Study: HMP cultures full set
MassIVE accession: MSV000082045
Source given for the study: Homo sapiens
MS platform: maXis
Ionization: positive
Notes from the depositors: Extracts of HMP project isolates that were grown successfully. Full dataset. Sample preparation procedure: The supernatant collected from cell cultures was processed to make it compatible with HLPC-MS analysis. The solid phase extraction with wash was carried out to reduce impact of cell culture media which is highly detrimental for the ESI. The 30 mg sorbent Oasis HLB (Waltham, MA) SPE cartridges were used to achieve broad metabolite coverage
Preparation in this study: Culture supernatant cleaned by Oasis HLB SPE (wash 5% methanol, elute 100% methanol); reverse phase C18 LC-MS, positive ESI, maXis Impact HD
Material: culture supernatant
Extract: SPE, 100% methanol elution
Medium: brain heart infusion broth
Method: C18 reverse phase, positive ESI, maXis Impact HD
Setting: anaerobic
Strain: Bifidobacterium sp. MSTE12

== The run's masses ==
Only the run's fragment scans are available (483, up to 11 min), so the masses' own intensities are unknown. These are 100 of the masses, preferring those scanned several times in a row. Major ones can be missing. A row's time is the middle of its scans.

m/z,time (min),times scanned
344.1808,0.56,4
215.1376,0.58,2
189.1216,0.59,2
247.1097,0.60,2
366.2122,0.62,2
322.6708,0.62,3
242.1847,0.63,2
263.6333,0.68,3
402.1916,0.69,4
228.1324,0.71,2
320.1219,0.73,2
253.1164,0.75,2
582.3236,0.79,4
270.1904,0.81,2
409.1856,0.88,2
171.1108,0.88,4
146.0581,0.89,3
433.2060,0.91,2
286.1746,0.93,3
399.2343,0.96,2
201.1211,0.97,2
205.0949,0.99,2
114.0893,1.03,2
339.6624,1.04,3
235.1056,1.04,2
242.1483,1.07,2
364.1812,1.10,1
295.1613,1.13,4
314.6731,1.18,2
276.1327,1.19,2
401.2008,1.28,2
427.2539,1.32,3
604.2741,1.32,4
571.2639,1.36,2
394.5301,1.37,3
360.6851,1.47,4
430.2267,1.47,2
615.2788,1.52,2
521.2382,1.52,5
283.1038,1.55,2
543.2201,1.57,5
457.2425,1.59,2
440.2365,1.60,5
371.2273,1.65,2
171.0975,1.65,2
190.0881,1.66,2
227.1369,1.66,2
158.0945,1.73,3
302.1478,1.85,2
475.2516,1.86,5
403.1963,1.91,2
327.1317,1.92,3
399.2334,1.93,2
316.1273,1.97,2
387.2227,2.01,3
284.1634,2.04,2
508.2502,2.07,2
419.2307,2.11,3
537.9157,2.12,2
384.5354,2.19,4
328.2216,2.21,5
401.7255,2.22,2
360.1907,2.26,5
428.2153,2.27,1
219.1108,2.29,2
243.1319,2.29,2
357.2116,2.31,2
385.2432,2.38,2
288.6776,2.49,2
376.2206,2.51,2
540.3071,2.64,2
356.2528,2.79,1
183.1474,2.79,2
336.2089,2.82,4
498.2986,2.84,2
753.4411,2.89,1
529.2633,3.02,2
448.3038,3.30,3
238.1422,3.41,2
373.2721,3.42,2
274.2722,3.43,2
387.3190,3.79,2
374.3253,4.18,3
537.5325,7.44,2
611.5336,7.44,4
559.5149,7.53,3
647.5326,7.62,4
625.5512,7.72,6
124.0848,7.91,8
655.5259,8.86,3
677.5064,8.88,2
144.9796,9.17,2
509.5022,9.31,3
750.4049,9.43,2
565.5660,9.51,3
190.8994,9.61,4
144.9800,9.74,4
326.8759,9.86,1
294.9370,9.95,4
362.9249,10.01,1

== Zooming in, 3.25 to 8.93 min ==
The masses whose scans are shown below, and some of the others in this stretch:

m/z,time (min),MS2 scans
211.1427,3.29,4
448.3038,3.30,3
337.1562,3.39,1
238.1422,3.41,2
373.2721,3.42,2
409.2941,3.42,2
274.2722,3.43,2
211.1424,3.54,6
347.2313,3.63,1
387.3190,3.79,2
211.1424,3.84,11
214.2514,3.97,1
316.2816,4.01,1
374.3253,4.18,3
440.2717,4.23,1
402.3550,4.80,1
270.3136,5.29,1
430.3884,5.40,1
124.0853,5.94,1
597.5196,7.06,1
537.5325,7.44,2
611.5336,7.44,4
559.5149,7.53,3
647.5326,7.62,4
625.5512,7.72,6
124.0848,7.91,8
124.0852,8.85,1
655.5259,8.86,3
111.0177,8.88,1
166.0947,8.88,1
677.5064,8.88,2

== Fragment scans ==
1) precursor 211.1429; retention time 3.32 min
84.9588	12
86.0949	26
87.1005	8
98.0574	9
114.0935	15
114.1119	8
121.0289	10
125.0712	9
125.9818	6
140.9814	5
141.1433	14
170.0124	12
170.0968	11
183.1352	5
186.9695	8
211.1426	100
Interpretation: The ion is C11H19N2O2+. A better scan would help confirm this.

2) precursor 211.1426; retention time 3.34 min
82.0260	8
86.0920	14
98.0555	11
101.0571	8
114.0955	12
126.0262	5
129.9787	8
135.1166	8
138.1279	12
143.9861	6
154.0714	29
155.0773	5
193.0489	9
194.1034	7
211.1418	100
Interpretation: Best ion formula, uncertain: C11H19N2O2+.

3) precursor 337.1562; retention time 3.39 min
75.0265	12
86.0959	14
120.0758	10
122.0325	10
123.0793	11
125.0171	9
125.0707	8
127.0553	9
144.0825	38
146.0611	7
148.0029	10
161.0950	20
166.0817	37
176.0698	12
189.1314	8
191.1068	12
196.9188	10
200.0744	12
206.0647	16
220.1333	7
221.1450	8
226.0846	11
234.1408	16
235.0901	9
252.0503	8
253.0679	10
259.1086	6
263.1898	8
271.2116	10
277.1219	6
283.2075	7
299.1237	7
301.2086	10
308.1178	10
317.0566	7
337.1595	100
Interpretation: Losses from the precursor: C6H6 to 259.1086. Low-mass fragments fit 86.0959 C5H12N+.

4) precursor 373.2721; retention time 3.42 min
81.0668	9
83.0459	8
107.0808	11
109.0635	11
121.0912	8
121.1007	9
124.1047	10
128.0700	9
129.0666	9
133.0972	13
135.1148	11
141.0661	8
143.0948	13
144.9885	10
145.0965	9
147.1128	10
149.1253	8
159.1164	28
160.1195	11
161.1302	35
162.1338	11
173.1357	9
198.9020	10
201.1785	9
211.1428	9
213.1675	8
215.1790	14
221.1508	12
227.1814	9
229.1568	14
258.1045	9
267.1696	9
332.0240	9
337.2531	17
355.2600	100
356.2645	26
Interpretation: Tentative formulas, best first: C22H38NaO3+ 0.08. Losses from the precursor: H2O to 355.2600. Low-mass fragments fit 159.1164 C12H15+, 121.1007 C9H13+, 107.0808 C3H11N2O2+.

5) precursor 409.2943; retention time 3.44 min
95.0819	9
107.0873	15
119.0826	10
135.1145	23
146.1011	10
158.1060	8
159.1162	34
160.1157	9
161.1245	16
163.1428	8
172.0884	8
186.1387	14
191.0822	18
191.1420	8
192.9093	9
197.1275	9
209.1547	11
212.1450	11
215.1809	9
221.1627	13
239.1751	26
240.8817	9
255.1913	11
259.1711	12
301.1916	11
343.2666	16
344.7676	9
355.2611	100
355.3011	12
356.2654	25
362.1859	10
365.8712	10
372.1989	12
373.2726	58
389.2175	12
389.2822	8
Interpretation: The ion is C24H41O5+. Some main peaks are unassigned, so the spectrum may be mixed.

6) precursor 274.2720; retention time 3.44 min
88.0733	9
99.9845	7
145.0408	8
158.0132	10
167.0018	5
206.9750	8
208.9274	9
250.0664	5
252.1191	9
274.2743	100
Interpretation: The ion is C16H36NO2+. A better scan would help confirm this.

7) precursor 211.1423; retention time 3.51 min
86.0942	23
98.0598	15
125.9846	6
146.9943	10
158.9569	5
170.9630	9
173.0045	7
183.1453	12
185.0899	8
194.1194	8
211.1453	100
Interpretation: The ion is C11H19N2O2+. A better scan would help confirm this.

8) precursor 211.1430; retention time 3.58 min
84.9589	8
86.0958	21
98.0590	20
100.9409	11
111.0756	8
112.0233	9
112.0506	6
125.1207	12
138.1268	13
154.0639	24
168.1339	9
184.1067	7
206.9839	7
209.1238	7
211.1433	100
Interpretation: The ion is C11H19N2O2+. A better scan would help confirm this.

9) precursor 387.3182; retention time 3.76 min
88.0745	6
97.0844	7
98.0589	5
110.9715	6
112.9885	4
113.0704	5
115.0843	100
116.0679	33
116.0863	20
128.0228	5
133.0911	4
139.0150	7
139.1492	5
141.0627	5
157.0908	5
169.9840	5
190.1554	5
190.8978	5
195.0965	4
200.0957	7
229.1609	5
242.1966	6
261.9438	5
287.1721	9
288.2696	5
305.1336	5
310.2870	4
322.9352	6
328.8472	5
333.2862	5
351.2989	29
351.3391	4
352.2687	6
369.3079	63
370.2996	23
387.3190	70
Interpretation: The ion is C21H43N2O4+. A better scan would help confirm this.

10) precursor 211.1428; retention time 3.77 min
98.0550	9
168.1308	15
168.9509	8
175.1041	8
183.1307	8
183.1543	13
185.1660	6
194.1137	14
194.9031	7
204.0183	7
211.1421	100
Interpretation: Best ion formula, uncertain: C11H19N2O2+. A better scan would help confirm this.

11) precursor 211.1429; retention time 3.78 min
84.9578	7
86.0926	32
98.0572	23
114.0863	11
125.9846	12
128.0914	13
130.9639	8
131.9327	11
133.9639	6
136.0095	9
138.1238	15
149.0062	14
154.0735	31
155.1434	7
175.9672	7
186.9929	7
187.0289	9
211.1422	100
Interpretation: The ion is C11H19N2O2+. A better scan would help confirm this. Some main peaks are unassigned, so the spectrum may be mixed.

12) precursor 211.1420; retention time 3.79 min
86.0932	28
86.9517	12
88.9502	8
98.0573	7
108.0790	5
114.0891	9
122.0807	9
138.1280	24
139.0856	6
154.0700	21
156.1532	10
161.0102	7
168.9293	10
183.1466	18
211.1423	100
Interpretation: Losses from the precursor: CO to 183.1466.

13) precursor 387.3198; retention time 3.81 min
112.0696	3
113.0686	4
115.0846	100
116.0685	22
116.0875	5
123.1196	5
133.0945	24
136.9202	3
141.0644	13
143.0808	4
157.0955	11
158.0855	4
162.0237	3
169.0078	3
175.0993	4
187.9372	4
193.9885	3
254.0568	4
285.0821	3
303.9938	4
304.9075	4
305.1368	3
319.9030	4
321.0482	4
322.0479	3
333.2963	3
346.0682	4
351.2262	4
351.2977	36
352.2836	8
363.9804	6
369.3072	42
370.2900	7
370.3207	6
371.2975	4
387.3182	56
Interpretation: The ion is C21H43N2O4+. A better scan would help confirm this.

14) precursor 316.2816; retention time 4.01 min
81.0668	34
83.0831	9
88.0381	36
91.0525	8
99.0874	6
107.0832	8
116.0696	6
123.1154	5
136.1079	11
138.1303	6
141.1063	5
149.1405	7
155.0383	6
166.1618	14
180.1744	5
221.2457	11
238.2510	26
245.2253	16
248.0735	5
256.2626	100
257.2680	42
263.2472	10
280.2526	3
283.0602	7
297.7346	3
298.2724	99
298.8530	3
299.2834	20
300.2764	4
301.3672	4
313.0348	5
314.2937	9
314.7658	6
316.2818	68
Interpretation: Low-mass fragments fit 116.0696 C5H10NO2+, 88.0381 C3H6NO2+.

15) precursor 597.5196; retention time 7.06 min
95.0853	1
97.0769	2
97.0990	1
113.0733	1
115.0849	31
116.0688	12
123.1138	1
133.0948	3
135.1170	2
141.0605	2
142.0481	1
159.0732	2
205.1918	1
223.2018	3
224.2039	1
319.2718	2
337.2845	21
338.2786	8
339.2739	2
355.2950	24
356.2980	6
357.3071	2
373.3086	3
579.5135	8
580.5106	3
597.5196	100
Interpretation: Best ion formula, uncertain: C35H69N2O5+. A better scan would help confirm this.

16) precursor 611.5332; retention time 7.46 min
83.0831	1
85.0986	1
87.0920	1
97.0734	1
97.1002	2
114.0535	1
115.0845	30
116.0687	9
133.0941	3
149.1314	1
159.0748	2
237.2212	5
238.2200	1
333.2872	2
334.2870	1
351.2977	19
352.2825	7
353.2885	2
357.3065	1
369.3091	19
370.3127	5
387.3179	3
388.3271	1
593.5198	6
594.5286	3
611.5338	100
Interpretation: The ion is C36H71N2O5+. Confidence 1.00.
Fragment ions: m/z 611.5338 precursor | m/z 593.5198 C36H69N2O4+ loss of H2O | m/z 387.3179 C21H43N2O4+ | m/z 369.3091 C21H41N2O3+ | m/z 352.2825 C21H38NO3+ | m/z 351.2977 C21H39N2O2+ | m/z 333.2872 C21H37N2O+ | m/z 237.2212 C16H29O+ | m/z 159.0748 C6H11N2O3+ | m/z 149.1314 C11H17+ | m/z 97.1002 C7H13+ | m/z 87.0920 C4H11N2+

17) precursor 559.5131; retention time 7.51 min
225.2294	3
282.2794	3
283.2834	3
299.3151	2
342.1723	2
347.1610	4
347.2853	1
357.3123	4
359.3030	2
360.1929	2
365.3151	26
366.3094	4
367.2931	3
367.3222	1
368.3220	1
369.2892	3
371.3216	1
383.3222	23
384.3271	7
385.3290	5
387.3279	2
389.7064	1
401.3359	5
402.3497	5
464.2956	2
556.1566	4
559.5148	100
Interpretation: Best ion formula, uncertain: C34H68N2NaO2+. This ion alone may not settle the call.

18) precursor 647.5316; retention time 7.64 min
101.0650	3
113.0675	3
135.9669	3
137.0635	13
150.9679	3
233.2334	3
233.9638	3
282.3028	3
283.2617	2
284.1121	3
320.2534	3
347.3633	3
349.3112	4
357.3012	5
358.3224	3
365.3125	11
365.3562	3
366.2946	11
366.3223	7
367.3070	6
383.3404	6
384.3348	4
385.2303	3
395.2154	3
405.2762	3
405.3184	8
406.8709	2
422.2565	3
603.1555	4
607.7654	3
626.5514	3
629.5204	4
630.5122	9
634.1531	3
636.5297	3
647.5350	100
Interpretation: The ion is C37H72N2NaO5+. This ion alone may not settle the call. Confidence 0.98.
Fragment ions: m/z 647.5350 precursor | m/z 629.5204 C37H70N2NaO4+ loss of H2O | m/z 383.3404 C24H44N2Na+ | m/z 366.2946 C20H41NNaO3+ | m/z 357.3012 C21H41O4+ | m/z 349.3112 C23H41O2+ | m/z 320.2534 C18H35NNaO2+ | m/z 283.2617 C18H35O2+ | m/z 113.0675 C3H10N2NaO+

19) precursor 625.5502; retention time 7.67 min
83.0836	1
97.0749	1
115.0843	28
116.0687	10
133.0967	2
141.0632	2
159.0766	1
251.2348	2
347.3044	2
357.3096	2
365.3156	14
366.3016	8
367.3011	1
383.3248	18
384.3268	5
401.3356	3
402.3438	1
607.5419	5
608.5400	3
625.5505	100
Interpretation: The ion is C37H73N2O5+. Confidence 1.00.
Fragment ions: m/z 625.5505 precursor | m/z 607.5419 C37H71N2O4+ loss of H2O | m/z 401.3356 C22H45N2O4+ | m/z 383.3248 C22H43N2O3+ | m/z 366.3016 C22H40NO3+ | m/z 365.3156 C22H41N2O2+ | m/z 357.3096 C20H41N2O3+ | m/z 251.2348 C17H31O+ | m/z 159.0766 C6H11N2O3+ | m/z 133.0967 C5H13N2O2+

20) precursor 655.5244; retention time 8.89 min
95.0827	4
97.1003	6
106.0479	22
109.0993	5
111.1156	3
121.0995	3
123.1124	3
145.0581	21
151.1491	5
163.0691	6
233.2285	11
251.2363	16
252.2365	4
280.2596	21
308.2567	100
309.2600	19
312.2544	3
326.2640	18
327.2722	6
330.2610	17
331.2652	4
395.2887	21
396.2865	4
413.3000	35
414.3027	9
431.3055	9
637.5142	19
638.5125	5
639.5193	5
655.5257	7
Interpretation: C37H71N2O7+; most likely C37H70N2O7 as [M+H]+. No structure assigned. Confidence 0.93. Class: Carboxylic acids and derivatives. A better scan would help confirm this.
Ranked candidates for C37H70N2O7 [M+H]+: CC(C)CCCCCCCCCCCC(=O)OC(CCCCCCCCCCCC(C)C)CC(=O)NCC(=O)NC(CO)C(=O)O 0.44 | NAGlySer 15:0/17:0, CCCCCCCCCCCCCCC(=O)OC(CCCCCCCC)CCCCCCCC(=O)NCC(=O)NC(CO)C(=O)O 0.05 | not listed 0.51
Fragment ions: m/z 655.5257 precursor | m/z 637.5142 C37H69N2O6+ loss of H2O | m/z 413.3000 C22H41N2O5+ | m/z 395.2887 C22H39N2O4+ | m/z 330.2610 C18H36NO4+ | m/z 308.2567 C19H34NO2+ | m/z 251.2363 C17H31O+ | m/z 97.1003 C7H13+

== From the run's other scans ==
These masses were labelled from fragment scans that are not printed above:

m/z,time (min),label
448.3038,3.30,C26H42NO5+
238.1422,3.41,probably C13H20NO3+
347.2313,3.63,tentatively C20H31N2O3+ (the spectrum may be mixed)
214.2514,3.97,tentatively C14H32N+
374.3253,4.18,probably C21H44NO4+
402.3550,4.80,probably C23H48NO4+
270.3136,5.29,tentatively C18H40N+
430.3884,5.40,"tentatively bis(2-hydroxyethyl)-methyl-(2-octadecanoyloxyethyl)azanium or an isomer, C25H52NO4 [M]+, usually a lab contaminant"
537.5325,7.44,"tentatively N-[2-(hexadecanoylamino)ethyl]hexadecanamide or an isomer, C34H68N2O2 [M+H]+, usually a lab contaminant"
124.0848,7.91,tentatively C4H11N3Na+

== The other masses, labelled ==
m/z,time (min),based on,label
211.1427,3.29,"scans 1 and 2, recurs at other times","probably C11H19N2O2+ (perhaps background, or a peak's tail)"
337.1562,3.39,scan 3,unknown
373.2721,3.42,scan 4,unknown
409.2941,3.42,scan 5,probably C24H41O5+ (the spectrum may be mixed)
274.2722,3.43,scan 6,probably C16H36NO2+
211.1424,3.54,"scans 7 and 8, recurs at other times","probably C11H19N2O2+ (perhaps background, or a peak's tail)"
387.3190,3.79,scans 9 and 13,probably C21H43N2O4+
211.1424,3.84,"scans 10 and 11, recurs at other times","tentatively C11H19N2O2+ (perhaps background, or a peak's tail)"
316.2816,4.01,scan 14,unknown
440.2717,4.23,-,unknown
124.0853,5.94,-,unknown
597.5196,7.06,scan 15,tentatively C35H69N2O5+
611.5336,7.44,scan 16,C36H71N2O5+
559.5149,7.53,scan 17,tentatively C34H68N2NaO2+
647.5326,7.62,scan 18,probably C37H72N2NaO5+
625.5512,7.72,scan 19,C37H73N2O5+
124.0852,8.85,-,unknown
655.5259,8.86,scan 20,probably C37H70N2O7 [M+H]+
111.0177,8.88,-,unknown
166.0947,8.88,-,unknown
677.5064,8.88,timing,probably [M+Na]+ of the molecule that gives 655.5259 (C37H70N2O7)

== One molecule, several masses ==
- At 8.86 min, 2 masses probably come from one molecule, C37H70N2O7: 655.5259 [M+H]+ and 677.5064 [M+Na]+.